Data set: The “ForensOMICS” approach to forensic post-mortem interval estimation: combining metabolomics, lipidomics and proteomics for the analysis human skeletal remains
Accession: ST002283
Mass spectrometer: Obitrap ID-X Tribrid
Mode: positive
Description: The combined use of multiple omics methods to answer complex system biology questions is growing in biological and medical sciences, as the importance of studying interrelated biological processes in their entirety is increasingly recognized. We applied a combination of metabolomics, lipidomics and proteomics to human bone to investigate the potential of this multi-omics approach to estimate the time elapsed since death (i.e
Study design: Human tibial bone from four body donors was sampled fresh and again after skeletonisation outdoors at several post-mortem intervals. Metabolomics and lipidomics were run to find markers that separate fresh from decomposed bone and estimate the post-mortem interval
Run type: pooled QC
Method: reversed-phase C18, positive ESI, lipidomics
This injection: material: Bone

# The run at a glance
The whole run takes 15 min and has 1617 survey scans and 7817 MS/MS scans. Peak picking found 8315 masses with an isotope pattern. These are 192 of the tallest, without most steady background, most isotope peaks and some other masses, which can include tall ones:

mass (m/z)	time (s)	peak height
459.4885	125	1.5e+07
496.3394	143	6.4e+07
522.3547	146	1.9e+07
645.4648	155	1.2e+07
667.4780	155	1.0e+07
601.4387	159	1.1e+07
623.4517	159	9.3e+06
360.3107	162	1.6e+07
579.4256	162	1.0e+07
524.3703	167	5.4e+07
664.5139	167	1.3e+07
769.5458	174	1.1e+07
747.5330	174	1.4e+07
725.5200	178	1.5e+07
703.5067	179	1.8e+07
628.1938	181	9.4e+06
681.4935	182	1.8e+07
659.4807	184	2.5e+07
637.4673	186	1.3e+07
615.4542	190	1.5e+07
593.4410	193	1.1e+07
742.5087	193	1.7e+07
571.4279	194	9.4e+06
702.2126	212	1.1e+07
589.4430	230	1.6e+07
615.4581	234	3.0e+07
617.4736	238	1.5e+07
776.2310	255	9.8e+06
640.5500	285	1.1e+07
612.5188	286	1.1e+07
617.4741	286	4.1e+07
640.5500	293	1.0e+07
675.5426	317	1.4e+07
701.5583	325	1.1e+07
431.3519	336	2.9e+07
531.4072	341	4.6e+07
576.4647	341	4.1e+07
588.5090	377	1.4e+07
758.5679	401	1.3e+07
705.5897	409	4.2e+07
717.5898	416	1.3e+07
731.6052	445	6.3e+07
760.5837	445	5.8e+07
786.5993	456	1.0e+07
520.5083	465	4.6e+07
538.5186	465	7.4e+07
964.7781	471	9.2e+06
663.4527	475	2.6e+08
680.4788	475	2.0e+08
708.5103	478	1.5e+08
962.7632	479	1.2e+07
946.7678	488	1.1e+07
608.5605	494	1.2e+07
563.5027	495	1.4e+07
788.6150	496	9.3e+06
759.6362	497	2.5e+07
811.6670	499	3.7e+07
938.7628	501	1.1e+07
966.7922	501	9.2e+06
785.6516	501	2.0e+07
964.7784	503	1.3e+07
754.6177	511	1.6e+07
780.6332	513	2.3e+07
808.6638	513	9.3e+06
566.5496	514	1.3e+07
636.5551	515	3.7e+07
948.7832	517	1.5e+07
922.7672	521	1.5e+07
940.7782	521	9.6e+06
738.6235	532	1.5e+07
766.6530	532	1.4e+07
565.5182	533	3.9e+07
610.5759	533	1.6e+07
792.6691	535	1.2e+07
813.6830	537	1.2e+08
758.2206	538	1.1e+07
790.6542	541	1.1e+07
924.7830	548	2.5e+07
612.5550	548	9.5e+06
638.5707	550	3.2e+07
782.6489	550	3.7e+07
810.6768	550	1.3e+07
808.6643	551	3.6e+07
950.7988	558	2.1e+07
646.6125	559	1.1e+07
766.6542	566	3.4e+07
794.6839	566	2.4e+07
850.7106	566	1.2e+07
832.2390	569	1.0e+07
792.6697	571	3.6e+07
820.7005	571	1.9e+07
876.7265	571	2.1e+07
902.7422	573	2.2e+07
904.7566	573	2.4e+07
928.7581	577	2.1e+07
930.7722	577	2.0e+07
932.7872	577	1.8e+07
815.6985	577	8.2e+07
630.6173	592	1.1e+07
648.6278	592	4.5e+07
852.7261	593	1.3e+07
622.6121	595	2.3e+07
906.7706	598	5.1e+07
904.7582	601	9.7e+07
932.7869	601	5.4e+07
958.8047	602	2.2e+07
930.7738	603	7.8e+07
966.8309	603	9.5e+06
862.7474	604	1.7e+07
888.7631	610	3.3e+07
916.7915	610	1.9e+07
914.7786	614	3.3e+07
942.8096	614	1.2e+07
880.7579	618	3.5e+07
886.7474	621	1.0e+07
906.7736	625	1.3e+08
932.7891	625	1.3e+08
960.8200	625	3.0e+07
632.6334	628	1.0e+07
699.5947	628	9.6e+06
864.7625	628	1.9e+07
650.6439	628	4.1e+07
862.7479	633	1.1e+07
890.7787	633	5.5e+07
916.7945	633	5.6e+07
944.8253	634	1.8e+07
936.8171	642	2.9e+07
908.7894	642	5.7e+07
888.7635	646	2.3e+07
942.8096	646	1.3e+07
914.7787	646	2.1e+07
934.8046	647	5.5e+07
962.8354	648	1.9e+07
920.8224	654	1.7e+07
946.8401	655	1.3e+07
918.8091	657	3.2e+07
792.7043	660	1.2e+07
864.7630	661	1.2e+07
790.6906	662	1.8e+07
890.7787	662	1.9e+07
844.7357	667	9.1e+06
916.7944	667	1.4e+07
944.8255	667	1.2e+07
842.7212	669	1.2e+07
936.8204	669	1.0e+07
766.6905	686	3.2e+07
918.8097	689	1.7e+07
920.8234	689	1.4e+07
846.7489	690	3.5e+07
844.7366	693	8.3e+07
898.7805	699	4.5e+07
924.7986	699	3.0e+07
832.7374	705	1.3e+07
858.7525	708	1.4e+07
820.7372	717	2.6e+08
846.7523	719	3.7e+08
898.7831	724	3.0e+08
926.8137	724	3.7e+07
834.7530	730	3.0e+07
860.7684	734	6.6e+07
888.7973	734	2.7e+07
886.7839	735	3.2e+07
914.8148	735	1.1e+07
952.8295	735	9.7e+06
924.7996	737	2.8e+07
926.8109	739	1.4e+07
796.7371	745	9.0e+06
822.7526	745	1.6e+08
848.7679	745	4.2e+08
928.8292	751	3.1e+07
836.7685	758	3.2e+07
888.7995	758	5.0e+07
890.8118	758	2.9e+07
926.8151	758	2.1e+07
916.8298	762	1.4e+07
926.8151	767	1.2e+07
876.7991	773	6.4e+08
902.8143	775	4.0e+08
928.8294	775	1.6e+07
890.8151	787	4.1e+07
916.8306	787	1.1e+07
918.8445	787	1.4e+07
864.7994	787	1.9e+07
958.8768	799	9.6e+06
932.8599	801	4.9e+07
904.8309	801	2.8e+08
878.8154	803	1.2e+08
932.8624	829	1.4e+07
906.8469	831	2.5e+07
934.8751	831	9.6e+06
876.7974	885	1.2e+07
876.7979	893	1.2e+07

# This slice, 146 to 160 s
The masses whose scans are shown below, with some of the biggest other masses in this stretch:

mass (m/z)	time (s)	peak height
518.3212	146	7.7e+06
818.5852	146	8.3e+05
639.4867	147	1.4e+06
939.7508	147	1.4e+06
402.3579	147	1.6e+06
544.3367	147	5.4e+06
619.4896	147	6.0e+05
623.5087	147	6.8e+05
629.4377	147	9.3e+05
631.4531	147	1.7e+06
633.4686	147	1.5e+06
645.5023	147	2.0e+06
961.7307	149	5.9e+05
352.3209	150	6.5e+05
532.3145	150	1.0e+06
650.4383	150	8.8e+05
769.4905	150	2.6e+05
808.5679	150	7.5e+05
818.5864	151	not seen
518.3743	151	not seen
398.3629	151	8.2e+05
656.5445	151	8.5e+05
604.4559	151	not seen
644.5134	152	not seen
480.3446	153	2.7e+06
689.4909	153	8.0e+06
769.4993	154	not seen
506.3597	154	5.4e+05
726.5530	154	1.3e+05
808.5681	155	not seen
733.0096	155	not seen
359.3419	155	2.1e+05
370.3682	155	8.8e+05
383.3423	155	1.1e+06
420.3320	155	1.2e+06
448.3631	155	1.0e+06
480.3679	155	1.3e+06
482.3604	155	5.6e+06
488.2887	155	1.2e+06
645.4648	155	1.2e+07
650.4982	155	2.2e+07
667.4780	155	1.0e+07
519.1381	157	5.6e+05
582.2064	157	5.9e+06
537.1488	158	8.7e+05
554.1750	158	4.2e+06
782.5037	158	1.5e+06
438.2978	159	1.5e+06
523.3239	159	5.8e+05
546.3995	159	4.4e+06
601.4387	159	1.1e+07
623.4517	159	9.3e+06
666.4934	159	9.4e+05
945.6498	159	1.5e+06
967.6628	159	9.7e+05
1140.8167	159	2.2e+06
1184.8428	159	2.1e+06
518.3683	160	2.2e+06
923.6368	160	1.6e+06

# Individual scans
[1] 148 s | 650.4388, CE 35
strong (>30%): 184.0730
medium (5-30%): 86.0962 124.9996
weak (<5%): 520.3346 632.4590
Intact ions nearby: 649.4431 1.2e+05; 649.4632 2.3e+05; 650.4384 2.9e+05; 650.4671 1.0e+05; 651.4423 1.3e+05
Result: A weak lead: PC 25:1;O, C33H65NO9P, [M]+. (p = 0.69).
Peaks:
86.0962 = C5H12N+
124.9996 = C2H6O4P+
184.0730 = C5H15NO4P+

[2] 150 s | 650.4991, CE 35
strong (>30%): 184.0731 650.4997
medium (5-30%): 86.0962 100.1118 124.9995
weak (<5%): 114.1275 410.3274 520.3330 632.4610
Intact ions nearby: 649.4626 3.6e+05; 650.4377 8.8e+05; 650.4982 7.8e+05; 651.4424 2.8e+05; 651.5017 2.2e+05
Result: By mass alone: 100.1118 C6H14N+, 86.0962 C5H12N+. No confident formula. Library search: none. The spectrum may be mixed.

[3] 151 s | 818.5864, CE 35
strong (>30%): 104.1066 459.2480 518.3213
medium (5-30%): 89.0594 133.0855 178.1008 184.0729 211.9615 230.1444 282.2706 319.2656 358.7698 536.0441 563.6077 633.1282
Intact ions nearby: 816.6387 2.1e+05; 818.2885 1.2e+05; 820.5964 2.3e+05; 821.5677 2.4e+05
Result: By mass alone: 133.0855 C6H13O3+, 104.1066 C5H14NO+, 89.0594 C4H9O2+. No confident formula. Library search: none.

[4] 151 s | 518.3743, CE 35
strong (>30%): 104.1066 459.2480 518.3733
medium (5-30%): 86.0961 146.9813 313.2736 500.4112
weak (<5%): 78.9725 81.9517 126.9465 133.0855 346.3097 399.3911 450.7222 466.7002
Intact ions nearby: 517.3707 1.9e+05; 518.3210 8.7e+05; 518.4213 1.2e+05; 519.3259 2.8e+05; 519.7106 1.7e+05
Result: By mass alone: 104.1066 C5H14NO+, 86.0961 C5H12N+. No confident formula. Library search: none.

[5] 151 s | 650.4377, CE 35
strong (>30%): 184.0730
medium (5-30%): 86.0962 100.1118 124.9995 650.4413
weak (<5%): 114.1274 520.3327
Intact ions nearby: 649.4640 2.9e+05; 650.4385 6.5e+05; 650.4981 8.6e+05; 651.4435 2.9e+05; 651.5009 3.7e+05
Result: A weak lead: PC 25:1;O, C33H65NO9P, [M]+. (p = 0.67) The spectrum may be mixed.
Peaks:
86.0962 = C5H12N+
100.1118 = C6H14N+
124.9995 = C2H6O4P+
184.0730 = C5H15NO4P+
650.4413 = precursor

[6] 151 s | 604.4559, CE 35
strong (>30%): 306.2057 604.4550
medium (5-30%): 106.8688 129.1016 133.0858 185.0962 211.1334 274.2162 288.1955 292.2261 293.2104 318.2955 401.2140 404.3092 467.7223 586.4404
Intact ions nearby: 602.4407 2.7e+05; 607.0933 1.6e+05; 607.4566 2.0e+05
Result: Ion formula probably C36H62NO6+. (p = 0.56).
Peaks:
185.0962 = C13H13O+
274.2162 = C18H28NO+
288.1955 = C18H26NO2+
292.2261 = C18H30NO2+
293.2104 = C18H29O3+
306.2057 = C18H28NO3+
604.4550 = precursor

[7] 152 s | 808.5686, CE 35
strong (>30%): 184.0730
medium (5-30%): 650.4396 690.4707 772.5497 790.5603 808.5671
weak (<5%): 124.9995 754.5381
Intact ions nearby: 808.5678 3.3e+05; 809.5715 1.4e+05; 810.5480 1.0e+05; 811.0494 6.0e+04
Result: Likely formula C42H82NO11P ([M+H]+, ion C42H83NO11P+). (p = 0.77). Likely class: Glycerophospholipids.
Peaks:
124.9995 = C2H6O4P+
184.0730 = C5H15NO4P+
650.4396 = C33H65NO9P+ (loss of C9H18O2)
690.4707 = C36H69NO9P+ (loss of C6H14O2)
808.5671 = precursor
Possible structures for C42H82NO11P [M+H]+ (probability):
CCCCCCCCCCCCCCCC(=O)OCC(COP(=O)([O-])OCC[N+](C)(C)C)OC(=O)CCCCCCCC1OOC(CCCCCCCC)O1 (0.44)
none of these (0.56)

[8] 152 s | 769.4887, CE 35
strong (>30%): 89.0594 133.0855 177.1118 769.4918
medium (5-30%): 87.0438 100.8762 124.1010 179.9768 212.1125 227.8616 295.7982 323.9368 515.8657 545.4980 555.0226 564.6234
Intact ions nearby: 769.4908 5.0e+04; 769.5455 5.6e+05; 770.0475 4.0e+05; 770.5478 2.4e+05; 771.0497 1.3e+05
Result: By mass alone: 133.0855 C6H13O3+, 89.0594 C4H9O2+, 87.0438 C4H7O2+. No confident formula. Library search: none. The spectrum may be mixed.

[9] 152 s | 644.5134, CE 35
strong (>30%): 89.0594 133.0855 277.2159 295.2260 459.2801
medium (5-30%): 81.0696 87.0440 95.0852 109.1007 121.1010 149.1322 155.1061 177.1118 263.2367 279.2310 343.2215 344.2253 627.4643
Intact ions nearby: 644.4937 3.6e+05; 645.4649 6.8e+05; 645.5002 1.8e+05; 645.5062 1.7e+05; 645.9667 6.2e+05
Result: By mass alone: 155.1061 C9H15O2+, 149.1322 C11H17+, 133.0855 C6H13O3+, 121.1010 C9H13+, 109.1007 C8H13+, 95.0852 C7H11+, 89.0594 C4H9O2+, 87.0440 C4H7O2+, 81.0696 C6H9+. No confident formula. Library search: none.

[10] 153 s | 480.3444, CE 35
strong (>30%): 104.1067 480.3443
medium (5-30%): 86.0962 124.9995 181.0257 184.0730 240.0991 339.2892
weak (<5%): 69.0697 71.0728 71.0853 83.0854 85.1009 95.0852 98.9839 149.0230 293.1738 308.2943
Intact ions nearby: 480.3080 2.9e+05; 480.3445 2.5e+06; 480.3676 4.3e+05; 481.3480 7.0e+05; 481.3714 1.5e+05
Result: Likely formula C24H50NO6P ([M+H]+, ion C24H51NO6P+). (p = 0.96). Likely class: Glycerophospholipids.
Peaks:
69.0697 = C5H9+
86.0962 = C5H12N+
104.1067 = C5H14NO+
124.9995 = C2H6O4P+
149.0230 = C8H5O3+
181.0257 = C5H10O5P+
184.0730 = C5H15NO4P+
240.0991 = C8H19NO5P+
339.2892 = C21H39O3+
480.3443 = precursor

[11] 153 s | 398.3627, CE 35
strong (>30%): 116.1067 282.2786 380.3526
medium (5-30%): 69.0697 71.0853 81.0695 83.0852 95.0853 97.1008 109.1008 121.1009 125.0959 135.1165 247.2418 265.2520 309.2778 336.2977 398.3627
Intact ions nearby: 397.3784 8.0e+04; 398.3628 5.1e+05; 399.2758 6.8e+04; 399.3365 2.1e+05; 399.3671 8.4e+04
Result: A weak lead: Cer 24:1;O2, C24H47NO3, [M+H]+. (p = 0.51).
Peaks:
69.0697 = C5H9+
71.0853 = C5H11+
81.0695 = C6H9+
83.0852 = C6H11+
95.0853 = C7H11+
97.1008 = C7H13+
109.1008 = C8H13+
116.1067 = C6H14NO+
121.1009 = C9H13+
125.0959 = C8H13O+
135.1165 = C10H15+
265.2520 = C18H33O+ (loss of C6H15NO2)
282.2786 = C18H36NO+ (loss of C6H12O2)
309.2778 = C20H37O2+ (loss of C4H11NO)
380.3526 = C24H46NO2+ (loss of H2O)
398.3627 = precursor

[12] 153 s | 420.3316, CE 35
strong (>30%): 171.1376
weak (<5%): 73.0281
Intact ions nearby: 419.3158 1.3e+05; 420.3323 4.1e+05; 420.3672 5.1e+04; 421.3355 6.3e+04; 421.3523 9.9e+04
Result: Tentatively Triethylene glycol bis(2-ethylhexanoate), CCCCC(CC)C(=O)OCCOCCOCCOC(=O)C(CC)CCCC (C22H42O6, [M+NH4]+). (p = 0.60).
Peaks:
171.1376 = C10H19O2+
Possible structures for C22H42O6 [M+NH4]+ (probability):
Triethylene glycol bis(2-ethylhexanoate), CCCCC(CC)C(=O)OCCOCCOCCOC(=O)C(CC)CCCC (0.60)
none of these (0.40)

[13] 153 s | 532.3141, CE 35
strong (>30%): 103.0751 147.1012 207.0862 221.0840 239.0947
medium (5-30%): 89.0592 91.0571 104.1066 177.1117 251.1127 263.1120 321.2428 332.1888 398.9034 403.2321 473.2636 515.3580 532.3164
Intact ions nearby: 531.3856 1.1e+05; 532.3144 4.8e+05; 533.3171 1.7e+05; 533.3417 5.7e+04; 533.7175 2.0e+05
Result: By mass alone: 147.1012 C7H15O3+, 104.1066 C5H14NO+, 103.0751 C5H11O2+, 89.0592 C4H9O2+. Formula candidates: C23H50NO10S+, score 0.10. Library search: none.

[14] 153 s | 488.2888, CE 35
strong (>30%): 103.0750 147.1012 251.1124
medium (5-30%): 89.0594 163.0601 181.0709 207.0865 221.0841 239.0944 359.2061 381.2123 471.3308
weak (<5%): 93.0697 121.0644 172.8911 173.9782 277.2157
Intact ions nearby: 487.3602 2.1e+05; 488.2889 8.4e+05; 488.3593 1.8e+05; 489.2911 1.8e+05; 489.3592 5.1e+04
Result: By mass alone: 147.1012 C7H15O3+, 103.0750 C5H11O2+, 89.0594 C4H9O2+. No confident formula. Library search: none.

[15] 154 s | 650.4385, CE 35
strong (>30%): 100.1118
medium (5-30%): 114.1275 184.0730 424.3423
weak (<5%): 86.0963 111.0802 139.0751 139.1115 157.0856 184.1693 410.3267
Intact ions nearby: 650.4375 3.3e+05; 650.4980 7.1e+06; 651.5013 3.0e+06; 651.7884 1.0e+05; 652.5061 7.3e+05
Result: Ion formula probably C33H65NO9P+. (p = 0.83) Likely class: Glycerophospholipids. This scan alone may not settle the call. The spectrum may be mixed.
Peaks:
100.1118 = C6H14N+
114.1275 = C7H16N+
184.0730 = C5H15NO4P+
424.3423 = C25H46NO4+

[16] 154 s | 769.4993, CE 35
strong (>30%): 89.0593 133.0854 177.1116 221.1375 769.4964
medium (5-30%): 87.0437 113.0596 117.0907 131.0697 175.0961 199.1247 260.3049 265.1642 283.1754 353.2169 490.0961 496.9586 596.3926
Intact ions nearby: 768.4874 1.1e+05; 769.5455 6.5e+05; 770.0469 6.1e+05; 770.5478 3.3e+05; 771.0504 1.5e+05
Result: By mass alone: 133.0854 C6H13O3+, 131.0697 C6H11O3+, 117.0907 C6H13O2+, 113.0596 C6H9O2+, 89.0593 C4H9O2+, 87.0437 C4H7O2+. No confident formula. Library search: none.

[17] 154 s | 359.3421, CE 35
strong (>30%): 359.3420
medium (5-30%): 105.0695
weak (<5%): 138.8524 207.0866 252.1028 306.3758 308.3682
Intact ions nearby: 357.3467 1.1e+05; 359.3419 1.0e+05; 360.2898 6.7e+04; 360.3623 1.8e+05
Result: Ion formula probably C24H43N2+. This scan alone may not settle the call. (p = 0.84).
Peaks:
105.0695 = C8H9+
359.3420 = precursor
Possible structures for C24H42N2 [M+H]+ (probability):
1-[(4-methylphenyl)methyl]-4-(10-methylundecyl)piperazine, Cc1ccc(CN2CCN(CCCCCCCCCC(C)C)CC2)cc1 (0.18)
Feclemine, CCN(CC)CC(CN(CC)CC)C(c1ccccc1)C1CCCCC1 (0.03)
none of these (0.79)

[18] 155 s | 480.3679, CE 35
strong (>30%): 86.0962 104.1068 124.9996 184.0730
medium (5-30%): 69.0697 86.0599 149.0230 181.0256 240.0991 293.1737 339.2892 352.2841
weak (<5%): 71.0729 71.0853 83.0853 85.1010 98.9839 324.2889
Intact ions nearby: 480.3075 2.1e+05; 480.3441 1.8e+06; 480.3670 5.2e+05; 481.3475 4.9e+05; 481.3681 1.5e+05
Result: By mass alone: 104.1068 C5H14NO+, 86.0962 C5H12N+, 86.0599 C4H8NO+, 69.0697 C5H9+. No confident formula. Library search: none. The spectrum may be mixed.

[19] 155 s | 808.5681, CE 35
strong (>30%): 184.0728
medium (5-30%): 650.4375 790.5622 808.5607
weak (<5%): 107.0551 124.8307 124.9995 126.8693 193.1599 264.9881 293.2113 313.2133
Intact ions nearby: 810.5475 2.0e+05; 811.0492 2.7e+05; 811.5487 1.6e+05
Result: Likely formula C42H82NO11P ([M+H]+, ion C42H83NO11P+). (p = 0.75). Likely class: Glycerophospholipids.
Peaks:
124.9995 = C2H6O4P+
184.0728 = C5H15NO4P+
264.9881 = C11H6O6P+
293.2113 = C18H29O3+
650.4375 = C33H65NO9P+ (loss of C9H18O2)
808.5607 = precursor
Possible structures for C42H82NO11P [M+H]+ (probability):
CCCCCCCCCCCCCCCC(=O)OCC(COP(=O)([O-])OCC[N+](C)(C)C)OC(=O)CCCCCCCC1OOC(CCCCCCCC)O1 (0.44)
none of these (0.56)

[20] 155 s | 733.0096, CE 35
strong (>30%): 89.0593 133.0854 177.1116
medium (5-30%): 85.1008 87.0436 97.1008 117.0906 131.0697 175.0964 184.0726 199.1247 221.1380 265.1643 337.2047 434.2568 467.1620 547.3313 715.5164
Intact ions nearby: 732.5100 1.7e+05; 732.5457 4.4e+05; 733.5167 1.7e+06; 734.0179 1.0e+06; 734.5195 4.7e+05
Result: By mass alone: 133.0854 C6H13O3+, 131.0697 C6H11O3+, 117.0906 C6H13O2+, 97.1008 C7H13+, 89.0593 C4H9O2+, 87.0436 C4H7O2+, 85.1008 C6H13+. No confident formula. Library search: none.

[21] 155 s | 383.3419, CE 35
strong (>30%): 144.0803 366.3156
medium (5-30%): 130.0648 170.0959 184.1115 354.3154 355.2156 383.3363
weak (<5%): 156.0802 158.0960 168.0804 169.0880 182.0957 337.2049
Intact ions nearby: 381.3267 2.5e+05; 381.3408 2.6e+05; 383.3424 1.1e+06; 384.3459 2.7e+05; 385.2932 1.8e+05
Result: Likely formula C26H42N2 ([M+H]+, ion C26H43N2+). (p = 0.76).
Peaks:
130.0648 = C9H8N+
144.0803 = C10H10N+
168.0804 = C12H10N+
170.0959 = C12H12N+
184.1115 = C13H14N+ (loss of C13H29N)
354.3154 = C25H40N+ (loss of CH3N)
366.3156 = C26H40N+ (loss of NH3)
383.3363 = precursor
Possible structures for C26H42N2 [M+H]+ (probability):
1-pentadecyl-2,3,4,9-tetrahydro-1H-pyrido[3,4-b]indole, CCCCCCCCCCCCCCCC1NCCc2c1[nH]c1ccccc21 (0.50)
none of these (0.50)

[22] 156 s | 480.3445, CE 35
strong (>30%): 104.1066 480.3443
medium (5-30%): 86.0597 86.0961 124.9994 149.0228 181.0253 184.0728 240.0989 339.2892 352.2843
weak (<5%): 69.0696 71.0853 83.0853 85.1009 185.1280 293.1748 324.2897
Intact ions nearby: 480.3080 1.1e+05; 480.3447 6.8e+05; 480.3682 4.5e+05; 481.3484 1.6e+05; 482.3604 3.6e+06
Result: Likely formula C24H50NO6P ([M+H]+, ion C24H51NO6P+). (p = 0.85). Likely class: Glycerophospholipids.
Peaks:
69.0696 = C5H9+
71.0853 = C5H11+
83.0853 = C6H11+
85.1009 = C6H13+
86.0597 = C4H8NO+
86.0961 = C5H12N+
104.1066 = C5H14NO+
124.9994 = C2H6O4P+
149.0228 = C8H5O3+
181.0253 = C5H10O5P+
184.0728 = C5H15NO4P+
240.0989 = C8H19NO5P+
324.2897 = C20H38NO2+
339.2892 = C21H39O3+
352.2843 = C21H38NO3+
480.3443 = precursor

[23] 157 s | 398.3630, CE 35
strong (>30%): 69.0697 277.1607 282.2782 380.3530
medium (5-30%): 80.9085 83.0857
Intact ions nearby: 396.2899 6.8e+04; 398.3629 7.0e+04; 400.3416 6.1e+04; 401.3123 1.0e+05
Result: Ion formula C24H48NO3+; adduct and structure open. This scan alone may not settle the call.

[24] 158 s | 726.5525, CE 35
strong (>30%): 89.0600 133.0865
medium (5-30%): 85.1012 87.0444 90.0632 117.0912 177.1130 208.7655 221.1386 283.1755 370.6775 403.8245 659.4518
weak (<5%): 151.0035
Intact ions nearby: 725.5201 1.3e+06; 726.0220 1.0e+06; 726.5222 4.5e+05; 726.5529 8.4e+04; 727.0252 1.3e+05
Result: By mass alone: 117.0912 C6H13O2+, 89.0600 C4H9O2+, 87.0444 C4H7O2+, 85.1012 C6H13+. No confident formula. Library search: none. The spectrum may be mixed.

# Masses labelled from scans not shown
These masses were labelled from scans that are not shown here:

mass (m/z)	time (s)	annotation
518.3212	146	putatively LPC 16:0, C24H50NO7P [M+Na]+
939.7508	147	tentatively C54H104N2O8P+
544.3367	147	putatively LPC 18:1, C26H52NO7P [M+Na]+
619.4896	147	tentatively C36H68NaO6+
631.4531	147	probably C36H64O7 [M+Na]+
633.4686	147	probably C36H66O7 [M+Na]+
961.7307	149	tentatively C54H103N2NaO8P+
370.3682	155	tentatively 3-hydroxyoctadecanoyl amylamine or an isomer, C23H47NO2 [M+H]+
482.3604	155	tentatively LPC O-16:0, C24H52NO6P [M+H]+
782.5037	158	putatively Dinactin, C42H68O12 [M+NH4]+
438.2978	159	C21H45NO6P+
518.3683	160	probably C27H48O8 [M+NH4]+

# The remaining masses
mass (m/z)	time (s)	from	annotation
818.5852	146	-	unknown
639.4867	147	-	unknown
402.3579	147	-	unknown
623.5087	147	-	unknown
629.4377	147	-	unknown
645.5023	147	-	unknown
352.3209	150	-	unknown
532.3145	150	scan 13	unknown
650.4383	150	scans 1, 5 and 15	tentatively PC 25:1;O, C33H65NO9P [M]+
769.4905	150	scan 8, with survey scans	probably an isotope peak of 768.4881
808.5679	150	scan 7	probably C42H82NO11P [M+H]+
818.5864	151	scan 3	unknown
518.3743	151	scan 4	unknown
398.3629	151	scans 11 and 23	tentatively Cer 24:1;O2, C24H47NO3 [M+H]+
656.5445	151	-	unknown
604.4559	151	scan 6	tentatively C36H62NO6+ (not in the survey scan, so doubtful)
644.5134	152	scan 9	unknown
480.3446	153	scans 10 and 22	probably C24H50NO6P [M+H]+
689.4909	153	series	likely a PEG-type polymer or detergent, one of a series 44.026 Da apart in neutral mass
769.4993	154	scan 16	unknown
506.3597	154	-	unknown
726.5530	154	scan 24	unknown
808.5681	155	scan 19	probably C42H82NO11P [M+H]+ (not in the survey scan, so doubtful)
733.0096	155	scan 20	unknown
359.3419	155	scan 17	tentatively C24H43N2+
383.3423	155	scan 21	probably C26H42N2 [M+H]+
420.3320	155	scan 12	tentatively Triethylene glycol bis(2-ethylhexanoate), C22H42O6 [M+NH4]+, usually a lab contaminant
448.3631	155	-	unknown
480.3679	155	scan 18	unknown
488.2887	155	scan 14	unknown
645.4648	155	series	likely a PEG-type polymer or detergent, one of a series 44.026 Da apart in neutral mass
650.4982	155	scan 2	unknown
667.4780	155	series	likely a PEG-type polymer or detergent, one of a series 44.026 Da apart in neutral mass
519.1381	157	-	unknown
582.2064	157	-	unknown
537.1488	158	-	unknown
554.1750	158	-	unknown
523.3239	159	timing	probably [M+Na]+ of the molecule that gives 518.3683 (C27H48O8)
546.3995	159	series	likely a PEG-type polymer or detergent, one of a series 44.026 Da apart in neutral mass
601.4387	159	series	likely a PEG-type polymer or detergent, one of a series 44.026 Da apart in neutral mass
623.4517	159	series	likely a PEG-type polymer or detergent, one of a series 44.026 Da apart in neutral mass
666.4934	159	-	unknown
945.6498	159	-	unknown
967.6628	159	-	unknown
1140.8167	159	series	likely a PEG-type polymer or detergent, one of a series 44.026 Da apart in neutral mass
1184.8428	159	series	likely a PEG-type polymer or detergent, one of a series 44.026 Da apart in neutral mass
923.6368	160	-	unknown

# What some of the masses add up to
- At 160 s, 2 masses probably come from one molecule, C27H48O8: 518.3683 [M+NH4]+ and 523.3239 [M+Na]+.